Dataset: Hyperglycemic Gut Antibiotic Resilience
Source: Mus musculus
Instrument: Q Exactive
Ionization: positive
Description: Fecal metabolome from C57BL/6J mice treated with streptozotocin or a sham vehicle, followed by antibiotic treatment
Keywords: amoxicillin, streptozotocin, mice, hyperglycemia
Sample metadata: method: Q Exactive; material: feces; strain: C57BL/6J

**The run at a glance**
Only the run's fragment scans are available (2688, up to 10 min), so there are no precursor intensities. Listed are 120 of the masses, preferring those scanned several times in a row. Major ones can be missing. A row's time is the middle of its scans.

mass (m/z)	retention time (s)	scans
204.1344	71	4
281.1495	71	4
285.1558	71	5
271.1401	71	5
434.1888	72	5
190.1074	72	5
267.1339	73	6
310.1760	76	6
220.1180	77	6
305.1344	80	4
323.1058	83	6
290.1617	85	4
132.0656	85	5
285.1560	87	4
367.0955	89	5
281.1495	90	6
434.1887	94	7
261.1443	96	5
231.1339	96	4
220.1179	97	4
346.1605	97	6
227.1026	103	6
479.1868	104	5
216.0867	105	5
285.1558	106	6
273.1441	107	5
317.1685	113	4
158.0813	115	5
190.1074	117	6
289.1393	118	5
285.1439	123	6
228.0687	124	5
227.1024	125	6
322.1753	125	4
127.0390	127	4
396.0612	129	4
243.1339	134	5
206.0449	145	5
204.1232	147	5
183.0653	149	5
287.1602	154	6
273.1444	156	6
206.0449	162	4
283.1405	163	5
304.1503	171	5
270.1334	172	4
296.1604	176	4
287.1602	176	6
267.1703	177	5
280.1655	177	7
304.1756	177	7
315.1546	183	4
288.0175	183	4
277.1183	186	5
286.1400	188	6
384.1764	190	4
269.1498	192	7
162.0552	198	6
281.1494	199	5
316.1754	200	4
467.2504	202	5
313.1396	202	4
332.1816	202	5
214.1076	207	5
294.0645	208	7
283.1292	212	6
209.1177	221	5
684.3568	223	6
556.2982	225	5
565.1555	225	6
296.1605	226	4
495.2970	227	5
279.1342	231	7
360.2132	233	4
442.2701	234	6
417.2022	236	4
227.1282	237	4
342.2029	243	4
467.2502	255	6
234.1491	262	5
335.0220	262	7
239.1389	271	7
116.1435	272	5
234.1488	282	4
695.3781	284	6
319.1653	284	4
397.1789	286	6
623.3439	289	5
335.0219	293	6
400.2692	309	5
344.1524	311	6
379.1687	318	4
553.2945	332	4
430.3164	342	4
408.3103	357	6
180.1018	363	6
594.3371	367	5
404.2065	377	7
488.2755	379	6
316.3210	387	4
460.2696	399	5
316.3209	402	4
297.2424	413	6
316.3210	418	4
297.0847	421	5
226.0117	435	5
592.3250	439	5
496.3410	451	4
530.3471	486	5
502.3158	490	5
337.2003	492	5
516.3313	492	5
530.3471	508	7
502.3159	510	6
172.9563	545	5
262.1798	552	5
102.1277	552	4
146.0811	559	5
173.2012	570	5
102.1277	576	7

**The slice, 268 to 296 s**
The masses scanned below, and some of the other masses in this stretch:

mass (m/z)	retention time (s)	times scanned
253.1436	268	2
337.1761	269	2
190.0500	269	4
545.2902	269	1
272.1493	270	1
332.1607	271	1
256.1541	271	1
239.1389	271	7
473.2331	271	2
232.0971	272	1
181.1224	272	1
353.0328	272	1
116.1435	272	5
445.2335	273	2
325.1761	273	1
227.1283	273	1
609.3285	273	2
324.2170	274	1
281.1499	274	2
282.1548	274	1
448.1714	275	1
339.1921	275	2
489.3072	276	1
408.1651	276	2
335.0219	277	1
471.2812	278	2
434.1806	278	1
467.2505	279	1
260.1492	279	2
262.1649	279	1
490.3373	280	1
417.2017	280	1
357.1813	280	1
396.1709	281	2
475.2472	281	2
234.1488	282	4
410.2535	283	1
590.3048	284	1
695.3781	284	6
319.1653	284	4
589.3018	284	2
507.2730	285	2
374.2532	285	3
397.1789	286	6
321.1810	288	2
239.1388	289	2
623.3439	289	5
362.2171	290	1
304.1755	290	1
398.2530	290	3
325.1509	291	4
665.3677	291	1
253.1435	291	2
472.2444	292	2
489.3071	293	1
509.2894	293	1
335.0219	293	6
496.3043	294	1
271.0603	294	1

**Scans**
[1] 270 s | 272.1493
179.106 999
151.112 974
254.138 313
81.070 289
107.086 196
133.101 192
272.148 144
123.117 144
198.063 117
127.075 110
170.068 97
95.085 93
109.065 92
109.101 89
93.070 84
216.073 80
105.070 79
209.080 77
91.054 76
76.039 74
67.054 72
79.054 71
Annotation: C13H22NO5+; most likely C13H21NO5 as [M+H]+. No structure assigned. Class: Carboxylic acids and derivatives.
Fragment ions:
  67.054: C5H7+
  76.039: C2H6NO2+
  79.054: C6H7+
  81.070: C6H9+
  91.054: C7H7+
  93.070: C7H9+
  95.085: C7H11+
  105.070: C8H9+
  107.086: C8H11+
  109.065: C7H9O+
  109.101: C8H13+
  123.117: C9H15+
  127.075: C7H11O2+
  133.101: C10H13+
  151.112: C10H15O+
  179.106: C11H15O2+ (C2H7NO3 lost)
  209.080: C11H13O4+
  254.138: C13H20NO4+ (H2O lost)
  272.148: precursor

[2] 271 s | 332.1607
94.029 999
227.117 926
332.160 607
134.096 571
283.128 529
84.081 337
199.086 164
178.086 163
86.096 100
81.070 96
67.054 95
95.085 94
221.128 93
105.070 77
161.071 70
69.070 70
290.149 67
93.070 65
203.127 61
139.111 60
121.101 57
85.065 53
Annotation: Formula C17H21N3O4 ([M+H]+), rings plus double bonds: 9. No structure assigned.
Fragment ions:
  67.054: C5H7+
  69.070: C5H9+
  81.070: C6H9+
  84.081: C5H10N+
  85.065: C5H9O+
  86.096: C5H12N+
  93.070: C7H9+
  94.029: C5H4NO+
  95.085: C7H11+
  105.070: C8H9+
  121.101: C9H13+
  134.096: C9H12N+
  139.111: C9H15O+
  161.071: C9H9N2O+
  178.086: C10H12NO2+
  199.086: C12H11N2O+
  221.128: C12H17N2O2+
  227.117: C14H15N2O+
  290.149: C15H20N3O3+ (C2H2O lost)
  332.160: precursor

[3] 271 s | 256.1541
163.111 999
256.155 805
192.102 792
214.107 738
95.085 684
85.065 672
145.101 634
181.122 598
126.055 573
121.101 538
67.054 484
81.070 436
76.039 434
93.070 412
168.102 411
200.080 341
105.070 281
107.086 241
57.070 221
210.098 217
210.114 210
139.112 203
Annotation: Ion formula C13H22NO4+; adduct and structure open. Class: Carboxylic acids and derivatives.
Fragment ions:
  57.070: C4H9+
  67.054: C5H7+
  76.039: C2H6NO2+
  81.070: C6H9+
  85.065: C5H9O+
  93.070: C7H9+
  95.085: C7H11+
  105.070: C8H9+
  107.086: C8H11+
  121.101: C9H13+
  126.055: C6H8NO2+
  139.112: C9H15O+
  145.101: C11H13+
  163.111: C11H15O+ (C2H7NO3 lost)
  168.102: C9H14NO2+ (C4H8O2 lost)
  181.122: C11H17O2+ (C2H5NO2 lost)
  192.102: C11H14NO2+
  214.107: C10H16NO4+ (C3H6 lost)
  256.155: precursor

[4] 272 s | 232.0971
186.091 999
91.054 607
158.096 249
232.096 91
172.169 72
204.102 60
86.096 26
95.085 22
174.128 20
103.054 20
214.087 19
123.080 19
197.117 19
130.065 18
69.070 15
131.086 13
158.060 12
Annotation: C13H14NO3+; most likely C13H13NO3 as [M+H]+. No structure assigned.
Fragment ions:
  91.054: C7H7+
  158.096: C11H12N+ (C2H2O3 lost)
  186.091: C12H12NO+ (CH2O2 lost)
  204.102: C12H14NO2+ (CO lost)
  232.096: precursor
Ranked candidates for C13H13NO3 [M+H]+:
  O=C(O)C(Cc1ccccc1)N1CC=CC1=O (in silico), p=9%
  O=C(O)C1CCC(=O)N1C=Cc1ccccc1 (in silico), p=4%
  1-benzyl-3-oxa-8-azabicyclo[3.2.1]octane-2,4-dione, O=C1OC(=O)C2(Cc3ccccc3)CCC1N2, p=4%
  none of these, p=83%

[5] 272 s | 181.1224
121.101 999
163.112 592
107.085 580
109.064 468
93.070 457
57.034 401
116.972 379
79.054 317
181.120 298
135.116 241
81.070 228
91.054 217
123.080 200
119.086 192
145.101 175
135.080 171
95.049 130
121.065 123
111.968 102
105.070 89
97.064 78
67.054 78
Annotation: Ion formula C11H17O2+; adduct and structure open.
Fragment ions:
  57.034: C3H5O+
  67.054: C5H7+
  79.054: C6H7+
  81.070: C6H9+
  91.054: C7H7+ (C4H10O2 lost)
  93.070: C7H9+ (C4H8O2 lost)
  95.049: C6H7O+ (C5H10O lost)
  97.064: C6H9O+ (C5H8O lost)
  105.070: C8H9+ (C3H8O2 lost)
  107.085: C8H11+ (C3H6O2 lost)
  109.064: C7H9O+ (C4H8O lost)
  119.086: C9H11+ (C2H6O2 lost)
  121.065: C8H9O+ (C3H8O lost)
  121.101: C9H13+ (C2H4O2 lost)
  123.080: C8H11O+ (C3H6O lost)
  135.080: C9H11O+ (C2H6O lost)
  135.116: C10H15+ (CH2O2 lost)
  145.101: C11H13+ (2 H2O lost)
  163.112: C11H15O+ (H2O lost)
  181.120: precursor

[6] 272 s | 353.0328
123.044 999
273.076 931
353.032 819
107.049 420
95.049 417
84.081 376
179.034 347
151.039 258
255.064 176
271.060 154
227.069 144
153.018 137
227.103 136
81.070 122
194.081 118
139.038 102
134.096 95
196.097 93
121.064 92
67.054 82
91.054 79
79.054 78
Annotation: Mass differences fit SO3 to 273.076. By mass alone: 134.096 C9H12N+, 123.044 C7H7O2+, 107.049 C7H7O+, 95.049 C6H7O+, 91.054 C7H7+, 84.081 C5H10N+, 81.070 C6H9+, 79.054 C6H7+, 67.054 C5H7+. Possible markers: 84.081 (lysine or pipecolate immonium). Formula: undetermined. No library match.

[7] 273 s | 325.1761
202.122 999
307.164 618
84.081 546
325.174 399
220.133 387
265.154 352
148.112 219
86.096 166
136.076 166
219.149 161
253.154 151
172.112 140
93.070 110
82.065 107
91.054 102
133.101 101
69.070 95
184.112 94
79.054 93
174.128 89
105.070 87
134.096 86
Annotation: Ion formula C16H25N2O5+; adduct and structure open.
Fragment ions:
  69.070: C5H9+
  79.054: C6H7+
  82.065: C5H8N+
  84.081: C5H10N+
  86.096: C5H12N+
  91.054: C7H7+
  93.070: C7H9+
  105.070: C8H9+
  133.101: C10H13+
  134.096: C9H12N+
  136.076: C8H10NO+
  148.112: C10H14N+
  172.112: C12H14N+
  174.128: C12H16N+
  184.112: C13H14N+
  202.122: C13H16NO+
  219.149: C13H19N2O+
  220.133: C13H18NO2+
  253.154: C13H21N2O3+ (C3H4O2 lost)
  265.154: C14H21N2O3+ (C2H4O2 lost)
  307.164: C16H23N2O4+ (H2O lost)
  325.174: precursor

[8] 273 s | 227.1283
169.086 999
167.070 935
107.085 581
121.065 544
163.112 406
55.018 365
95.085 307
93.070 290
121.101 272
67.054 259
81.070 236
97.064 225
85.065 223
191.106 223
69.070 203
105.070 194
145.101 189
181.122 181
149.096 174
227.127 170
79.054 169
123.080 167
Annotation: Ion formula C12H19O4+; adduct and structure open.
Fragment ions:
  55.018: C3H3O+
  67.054: C5H7+
  69.070: C5H9+
  79.054: C6H7+
  81.070: C6H9+
  85.065: C5H9O+
  93.070: C7H9+
  95.085: C7H11+
  97.064: C6H9O+
  105.070: C8H9+
  107.085: C8H11+
  121.065: C8H9O+
  121.101: C9H13+
  123.080: C8H11O+
  145.101: C11H13+
  149.096: C10H13O+ (C2H6O3 lost)
  163.112: C11H15O+ (CH2O2 + H2O lost)
  167.070: C9H11O3+ (C3H8O lost)
  169.086: C9H13O3+ (C3H6O lost)
  181.122: C11H17O2+ (CH2O2 lost)
  191.106: C12H15O2+ (2 H2O lost)
  227.127: precursor

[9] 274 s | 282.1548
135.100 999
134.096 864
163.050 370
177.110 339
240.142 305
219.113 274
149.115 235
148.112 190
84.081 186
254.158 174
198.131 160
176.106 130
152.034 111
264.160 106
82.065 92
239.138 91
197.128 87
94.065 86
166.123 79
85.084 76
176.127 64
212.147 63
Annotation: By mass alone: 84.081 C5H10N+, 82.065 C5H8N+. Possible markers: 84.081 (lysine or pipecolate immonium). Formula: undetermined. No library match.

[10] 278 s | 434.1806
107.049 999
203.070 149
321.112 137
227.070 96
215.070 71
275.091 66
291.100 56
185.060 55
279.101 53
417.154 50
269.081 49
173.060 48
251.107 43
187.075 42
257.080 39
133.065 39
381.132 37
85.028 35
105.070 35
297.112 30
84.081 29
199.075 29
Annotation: C22H28NO8+; most likely C22H24O8 as [M+NH4]+. No structure assigned.
Fragment ions:
  107.049: C7H7O+
  173.060: C11H9O2+
  185.060: C12H9O2+
  187.075: C12H11O2+
  203.070: C12H11O3+
  215.070: C13H11O3+
  227.070: C14H11O3+
  251.107: C17H15O2+
  269.081: C16H13O4+
  275.091: C15H15O5+
  291.100: C19H15O3+
  321.112: C20H17O4+
  417.154: C22H25O8+ (NH3 lost)

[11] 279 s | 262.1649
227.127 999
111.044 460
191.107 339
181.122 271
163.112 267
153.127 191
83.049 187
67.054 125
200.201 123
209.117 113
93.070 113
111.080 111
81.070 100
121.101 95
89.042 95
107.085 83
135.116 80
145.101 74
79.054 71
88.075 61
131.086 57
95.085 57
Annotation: Ion formula C12H24NO5+; adduct and structure open.
Fragment ions:
  67.054: C5H7+
  79.054: C6H7+
  81.070: C6H9+
  83.049: C5H7O+
  93.070: C7H9+
  95.085: C7H11+
  107.085: C8H11+
  111.044: C6H7O2+
  111.080: C7H11O+
  121.101: C9H13+
  131.086: C10H11+
  135.116: C10H15+
  145.101: C11H13+
  153.127: C10H17O+
  163.112: C11H15O+
  181.122: C11H17O2+
  191.107: C12H15O2+
  209.117: C12H17O3+ (2 H2O + NH3 lost)
  227.127: C12H19O4+ (H2O + NH3 lost)

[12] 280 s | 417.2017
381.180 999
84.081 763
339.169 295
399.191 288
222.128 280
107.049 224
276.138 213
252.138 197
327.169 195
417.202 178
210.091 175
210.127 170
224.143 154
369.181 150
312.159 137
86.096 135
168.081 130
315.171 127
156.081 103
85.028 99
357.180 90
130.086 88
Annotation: Ion formula probably C22H29N2O6+.
Fragment ions:
  84.081: C5H10N+
  85.028: C4H5O2+
  86.096: C5H12N+
  107.049: C7H7O+
  130.086: C6H12NO2+
  156.081: C11H10N+
  168.081: C12H10N+
  210.091: C14H12NO+
  210.127: C15H16N+
  222.128: C16H16N+
  224.143: C16H18N+
  252.138: C17H18NO+
  276.138: C19H18NO+
  312.159: C19H22NO3+
  315.171: C18H23N2O3+
  327.169: C19H23N2O3+ (C3H6O3 lost)
  339.169: C20H23N2O3+ (C2H6O3 lost)
  357.180: C20H25N2O4+ (C2H4O2 lost)
  369.181: C21H25N2O4+ (CH4O2 lost)
  381.180: C22H25N2O4+ (2 H2O lost)
  399.191: C22H27N2O5+ (H2O lost)
  417.202: precursor

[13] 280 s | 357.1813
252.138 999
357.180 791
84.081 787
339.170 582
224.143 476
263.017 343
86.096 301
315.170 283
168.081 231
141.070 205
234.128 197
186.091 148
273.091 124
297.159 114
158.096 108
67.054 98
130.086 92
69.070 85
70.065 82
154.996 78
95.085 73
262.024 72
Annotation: Formula only (level 4): C20H24N2O4, [M+H]+.
Fragment ions:
  67.054: C5H7+
  69.070: C5H9+
  70.065: C4H8N+
  84.081: C5H10N+
  86.096: C5H12N+
  95.085: C7H11+
  130.086: C6H12NO2+
  141.070: C11H9+
  158.096: C11H12N+
  168.081: C12H10N+
  186.091: C12H12NO+
  224.143: C16H18N+
  234.128: C17H16N+
  252.138: C17H18NO+
  297.159: C18H21N2O2+ (C2H4O2 lost)
  315.170: C18H23N2O3+ (C2H2O lost)
  339.170: C20H23N2O3+ (H2O lost)
  357.180: precursor

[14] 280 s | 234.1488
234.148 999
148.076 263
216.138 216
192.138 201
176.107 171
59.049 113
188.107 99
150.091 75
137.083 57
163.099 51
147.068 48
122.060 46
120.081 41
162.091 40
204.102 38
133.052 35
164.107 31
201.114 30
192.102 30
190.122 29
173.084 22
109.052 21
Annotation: Ion formula C14H20NO2+; adduct and structure open.
Fragment ions:
  59.049: C3H7O+
  120.081: C8H10N+
  122.060: C7H8NO+
  133.052: C8H7NO+•
  137.083: C8H11NO+•
  147.068: C9H9NO+•
  148.076: C9H10NO+ (C5H10O lost)
  150.091: C9H12NO+ (C5H8O lost)
  162.091: C10H12NO+ (C4H8O lost)
  163.099: C10H13NO+•
  164.107: C10H14NO+ (C4H6O lost)
  176.107: C11H14NO+ (C3H6O lost)
  188.107: C12H14NO+ (C2H6O lost)
  190.122: C12H16NO+ (C2H4O lost)
  192.102: C11H14NO2+ (C3H6 lost)
  192.138: C12H18NO+ (C2H2O lost)
  201.114: C13H15NO+•
  204.102: C12H14NO2+ (C2H6 lost)
  216.138: C14H18NO+ (H2O lost)
  234.148: precursor

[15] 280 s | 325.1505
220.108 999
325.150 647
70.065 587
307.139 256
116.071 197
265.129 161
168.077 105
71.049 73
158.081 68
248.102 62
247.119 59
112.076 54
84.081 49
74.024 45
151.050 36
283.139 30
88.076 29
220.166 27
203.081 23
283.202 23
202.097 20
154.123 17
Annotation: C14H21N4O5+; most likely C14H20N4O5 as [M+H]+. No structure assigned. Class: Carboxylic acids and derivatives.
Fragment ions:
  70.065: C4H8N+
  71.049: C4H7O+
  74.024: C2H4NO2+
  84.081: C5H10N+
  112.076: C6H10NO+
  116.071: C5H10NO2+
  158.081: C7H12NO3+
  168.077: C7H10N3O2+
  220.108: C11H14N3O2+
  247.119: C12H15N4O2+ (C2H6O3 lost)
  248.102: C12H14N3O3+ (C2H7NO2 lost)
  265.129: C12H17N4O3+ (C2H4O2 lost)
  307.139: C14H19N4O4+ (H2O lost)
  325.150: precursor

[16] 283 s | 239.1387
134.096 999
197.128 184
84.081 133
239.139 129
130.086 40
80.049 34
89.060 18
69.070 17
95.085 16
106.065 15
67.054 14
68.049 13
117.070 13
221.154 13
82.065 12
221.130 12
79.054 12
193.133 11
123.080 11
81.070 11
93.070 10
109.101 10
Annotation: C12H19N2O3+; most likely C12H18N2O3 as [M+H]+. No structure assigned. Class: Carboxylic acids and derivatives.
Fragment ions:
  84.081: C5H10N+
  134.096: C9H12N+
  197.128: C10H17N2O2+ (C2H2O lost)
  239.139: precursor
Ranked candidates for C12H18N2O3 [M+H]+:
  CC(=O)NC(CCCCn1cccc1)C(=O)O (in silico), p=20%
  none of these, p=80%

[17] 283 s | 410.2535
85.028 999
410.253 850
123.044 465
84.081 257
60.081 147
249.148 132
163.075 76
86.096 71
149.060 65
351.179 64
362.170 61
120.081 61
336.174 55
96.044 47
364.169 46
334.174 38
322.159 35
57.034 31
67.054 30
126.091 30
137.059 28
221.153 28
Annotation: acylcarnitine; CAR 15:4;O2; C22H35NO6; [M+H]+.
Fragment ions:
  60.081: C3H10N+
  84.081: C5H10N+
  85.028: C4H5O2+
  86.096: C5H12N+
  96.044: C5H6NO+
  120.081: C8H10N+
  123.044: C7H7O2+
  149.060: C9H9O2+
  163.075: C10H11O2+
  249.148: C15H21O3+
  351.179: C19H27O6+ (C3H9N lost)
  410.253: precursor

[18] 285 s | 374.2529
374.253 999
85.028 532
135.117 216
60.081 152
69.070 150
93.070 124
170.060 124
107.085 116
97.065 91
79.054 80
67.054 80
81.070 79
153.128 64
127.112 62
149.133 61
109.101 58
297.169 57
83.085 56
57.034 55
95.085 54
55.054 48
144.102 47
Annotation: Level 3: CAR 12:1;O2 | C19H35NO6 | [M+H]+.
Fragment ions:
  55.054: C4H7+
  57.034: C3H5O+
  60.081: C3H10N+
  67.054: C5H7+
  69.070: C5H9+
  79.054: C6H7+
  81.070: C6H9+
  83.085: C6H11+
  85.028: C4H5O2+
  93.070: C7H9+
  95.085: C7H11+
  97.065: C6H9O+
  107.085: C8H11+
  109.101: C8H13+
  127.112: C8H15O+
  135.117: C10H15+
  144.102: C7H14NO2+
  149.133: C11H17+
  153.128: C10H17O+
  170.060: C11H8NO+
  297.169: C16H25O5+
  374.253: precursor

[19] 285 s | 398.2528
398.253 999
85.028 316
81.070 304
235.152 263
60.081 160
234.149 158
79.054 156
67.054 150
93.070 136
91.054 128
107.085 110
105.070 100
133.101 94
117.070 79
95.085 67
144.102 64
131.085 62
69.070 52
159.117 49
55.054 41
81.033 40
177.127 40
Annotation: Level 3: CAR 14:3;O2 | C21H35NO6 | [M+H]+.
Fragment ions:
  55.054: C4H7+
  60.081: C3H10N+
  67.054: C5H7+
  69.070: C5H9+
  79.054: C6H7+
  81.033: C5H5O+
  81.070: C6H9+
  85.028: C4H5O2+
  91.054: C7H7+
  93.070: C7H9+
  95.085: C7H11+
  105.070: C8H9+
  107.085: C8H11+
  117.070: C9H9+
  131.085: C10H11+
  133.101: C10H13+
  144.102: C7H14NO2+
  159.117: C12H15+
  177.127: C12H17O+
  234.149: C14H20NO2+
  398.253: precursor

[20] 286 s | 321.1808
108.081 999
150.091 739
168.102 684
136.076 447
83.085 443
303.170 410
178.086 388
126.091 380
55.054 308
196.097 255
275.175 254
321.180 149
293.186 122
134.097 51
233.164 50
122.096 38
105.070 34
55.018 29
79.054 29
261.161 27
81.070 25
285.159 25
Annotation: C17H25N2O4+; most likely C17H24N2O4 as [M+H]+. No structure assigned.
Fragment ions:
  55.054: C4H7+
  83.085: C6H11+
  108.081: C7H10N+
  126.091: C7H12NO+
  134.097: C9H12N+
  136.076: C8H10NO+
  150.091: C9H12NO+
  168.102: C9H14NO2+
  178.086: C10H12NO2+
  196.097: C10H14NO3+
  233.164: C14H21N2O+ (C3H4O3 lost)
  275.175: C16H23N2O2+ (CH2O2 lost)
  293.186: C16H25N2O3+ (CO lost)
  303.170: C17H23N2O3+ (H2O lost)
  321.180: precursor

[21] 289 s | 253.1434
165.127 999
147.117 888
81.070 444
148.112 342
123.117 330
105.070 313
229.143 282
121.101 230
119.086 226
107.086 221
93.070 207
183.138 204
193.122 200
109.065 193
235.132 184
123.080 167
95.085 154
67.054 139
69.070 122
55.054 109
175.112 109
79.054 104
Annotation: Ion formula C14H21O4+; adduct and structure open.
Fragment ions:
  55.054: C4H7+
  67.054: C5H7+
  69.070: C5H9+
  79.054: C6H7+
  81.070: C6H9+
  93.070: C7H9+
  95.085: C7H11+
  105.070: C8H9+
  107.086: C8H11+
  109.065: C7H9O+
  119.086: C9H11+
  121.101: C9H13+
  123.080: C8H11O+
  123.117: C9H15+
  147.117: C11H15+
  165.127: C11H17O+ (C3H4O3 lost)
  175.112: C12H15O+ (C2H6O3 lost)
  183.138: C11H19O2+ (C3H2O2 lost)
  193.122: C12H17O2+ (C2H4O2 lost)
  235.132: C14H19O3+ (H2O lost)

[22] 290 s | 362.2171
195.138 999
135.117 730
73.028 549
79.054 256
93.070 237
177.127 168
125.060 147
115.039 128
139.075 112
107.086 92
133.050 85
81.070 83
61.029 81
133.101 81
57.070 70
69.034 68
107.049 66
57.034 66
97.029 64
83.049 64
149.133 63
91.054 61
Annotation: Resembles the [M+NH4]+ spectrum of 2-[2-[(Z)-pent-2-enyl]-3-[3,4,5-trihydroxy-6-(hydroxymethyl)oxan-2-yl]oxycyclopentyl]acetic acid (CCC=CCC1C(CC(=O)O)CCC1OC1OC(CO)C(O)C(O)C1O, m/z 392.2279); the precursor differs by -CH2O. So [M+NH4]+ of C17H28O7. Treat the relationship as a lead only.
Fragment ions:
  57.070: C4H9+
  61.029: C2H5O2+
  69.034: C4H5O+
  79.054: C6H7+
  81.070: C6H9+
  83.049: C5H7O+
  91.054: C7H7+
  93.070: C7H9+
  97.029: C5H5O2+
  107.049: C7H7O+
  107.086: C8H11+
  115.039: C5H7O3+
  125.060: C7H9O2+
  133.101: C10H13+
  135.117: C10H15+
  139.075: C8H11O2+
  149.133: C11H17+
  177.127: C12H17O+
  195.138: C12H19O2+

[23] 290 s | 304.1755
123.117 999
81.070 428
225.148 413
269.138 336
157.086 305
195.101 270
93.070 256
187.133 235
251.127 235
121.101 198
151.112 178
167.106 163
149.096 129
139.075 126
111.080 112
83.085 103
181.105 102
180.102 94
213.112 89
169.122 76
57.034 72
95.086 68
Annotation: C14H26NO6+; most likely C14H22O6 as [M+NH4]+. No structure assigned.
Fragment ions:
  57.034: C3H5O+
  81.070: C6H9+
  83.085: C6H11+
  93.070: C7H9+
  95.086: C7H11+
  111.080: C7H11O+
  121.101: C9H13+
  123.117: C9H15+
  139.075: C8H11O2+
  149.096: C10H13O+
  151.112: C10H15O+
  157.086: C8H13O3+
  167.106: C10H15O2+
  169.122: C10H17O2+
  187.133: C10H19O3+
  195.101: C11H15O3+
  213.112: C11H17O4+ (C3H9NO2 lost)
  225.148: C13H21O3+ (CH5NO3 lost)
  251.127: C14H19O4+ (2 H2O + NH3 lost)
  269.138: C14H21O5+ (H2O + NH3 lost)

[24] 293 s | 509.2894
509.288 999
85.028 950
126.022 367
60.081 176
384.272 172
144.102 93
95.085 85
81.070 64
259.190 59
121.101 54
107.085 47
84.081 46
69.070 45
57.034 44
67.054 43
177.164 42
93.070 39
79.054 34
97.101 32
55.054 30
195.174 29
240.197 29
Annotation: C23H45N2O8S+; most likely C23H44N2O8S as [M+H]+. No structure assigned. Class: Fatty Acyls.
Fragment ions:
  57.034: C3H5O+
  60.081: C3H10N+
  67.054: C5H7+
  69.070: C5H9+
  81.070: C6H9+
  84.081: C5H10N+
  85.028: C4H5O2+
  93.070: C7H9+
  95.085: C7H11+
  107.085: C8H11+
  121.101: C9H13+
  126.022: C2H8NO3S+
  144.102: C7H14NO2+
  177.164: C13H21+
  259.190: C14H27O4+
  509.288: precursor
Ranked candidates for C23H44N2O8S [M+H]+:
  C[N+](C)(C)CC(CC(=O)[O-])OC(=O)CCCCCCCCCCCCC(=O)NCCS(=O)(=O)O (in silico), p=22%
  none of these, p=78%

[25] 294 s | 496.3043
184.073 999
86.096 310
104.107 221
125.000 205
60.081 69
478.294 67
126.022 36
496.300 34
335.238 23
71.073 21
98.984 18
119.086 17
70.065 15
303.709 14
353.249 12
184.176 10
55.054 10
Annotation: Lipid PC 15:0 (C23H46NO8P, [M+H]+); chains and positions are not fixed.
Fragment ions:
  60.081: C3H10N+
  86.096: C5H12N+
  104.107: C5H14NO+
  125.000: C2H6O4P+
  184.073: C5H15NO4P+
  478.294: C23H45NO7P+ (H2O lost)
  496.300: precursor

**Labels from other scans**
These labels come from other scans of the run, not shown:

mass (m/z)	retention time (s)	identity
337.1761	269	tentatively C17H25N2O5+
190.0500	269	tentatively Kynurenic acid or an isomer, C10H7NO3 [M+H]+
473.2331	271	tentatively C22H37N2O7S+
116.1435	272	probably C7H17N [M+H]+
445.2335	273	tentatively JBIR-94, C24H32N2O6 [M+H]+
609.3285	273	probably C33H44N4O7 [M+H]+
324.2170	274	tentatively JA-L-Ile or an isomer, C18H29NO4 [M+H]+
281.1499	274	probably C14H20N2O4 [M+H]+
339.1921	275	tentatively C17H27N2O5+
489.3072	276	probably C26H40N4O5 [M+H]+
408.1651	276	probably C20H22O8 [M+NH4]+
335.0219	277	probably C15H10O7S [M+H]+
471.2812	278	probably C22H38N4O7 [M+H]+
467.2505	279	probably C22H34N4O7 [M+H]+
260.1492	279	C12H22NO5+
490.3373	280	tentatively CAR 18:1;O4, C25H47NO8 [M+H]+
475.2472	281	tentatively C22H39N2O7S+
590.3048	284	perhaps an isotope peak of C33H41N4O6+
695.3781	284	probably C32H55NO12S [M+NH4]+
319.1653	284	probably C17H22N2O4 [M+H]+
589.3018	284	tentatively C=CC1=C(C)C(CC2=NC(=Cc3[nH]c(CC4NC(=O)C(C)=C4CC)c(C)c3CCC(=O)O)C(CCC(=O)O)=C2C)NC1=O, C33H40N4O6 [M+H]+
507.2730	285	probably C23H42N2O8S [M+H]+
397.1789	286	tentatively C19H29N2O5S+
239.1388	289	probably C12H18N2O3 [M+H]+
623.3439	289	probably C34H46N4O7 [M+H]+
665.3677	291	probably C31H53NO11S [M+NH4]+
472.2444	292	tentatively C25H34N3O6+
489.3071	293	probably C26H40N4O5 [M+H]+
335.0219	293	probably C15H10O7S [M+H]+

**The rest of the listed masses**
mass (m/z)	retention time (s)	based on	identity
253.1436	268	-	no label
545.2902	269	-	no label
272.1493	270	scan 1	probably C13H21NO5 [M+H]+
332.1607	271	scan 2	probably C17H21N3O4 [M+H]+
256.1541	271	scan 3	C13H22NO4+
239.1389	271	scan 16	probably C12H18N2O3 [M+H]+
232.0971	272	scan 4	probably C13H13NO3 [M+H]+
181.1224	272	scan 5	C11H17O2+
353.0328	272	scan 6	no label
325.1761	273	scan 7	C16H25N2O5+
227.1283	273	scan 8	C12H19O4+
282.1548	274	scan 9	no label
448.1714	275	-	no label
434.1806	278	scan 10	probably C22H24O8 [M+NH4]+
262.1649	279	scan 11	C12H24NO5+
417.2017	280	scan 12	tentatively C22H29N2O6+
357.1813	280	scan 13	probably C20H24N2O4 [M+H]+
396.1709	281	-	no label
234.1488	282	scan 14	C14H20NO2+
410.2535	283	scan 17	CAR 15:4;O2, C22H35NO6 [M+H]+
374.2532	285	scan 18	CAR 12:1;O2, C19H35NO6 [M+H]+
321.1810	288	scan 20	probably C17H24N2O4 [M+H]+
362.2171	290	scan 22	probably C17H28O7 [M+NH4]+
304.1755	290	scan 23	probably C14H22O6 [M+NH4]+
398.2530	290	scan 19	CAR 14:3;O2, C21H35NO6 [M+H]+
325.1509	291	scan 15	probably C14H20N4O5 [M+H]+
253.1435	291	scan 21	C14H21O4+
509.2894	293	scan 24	probably C23H44N2O8S [M+H]+
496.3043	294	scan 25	PC 15:0, C23H46NO8P [M+H]+
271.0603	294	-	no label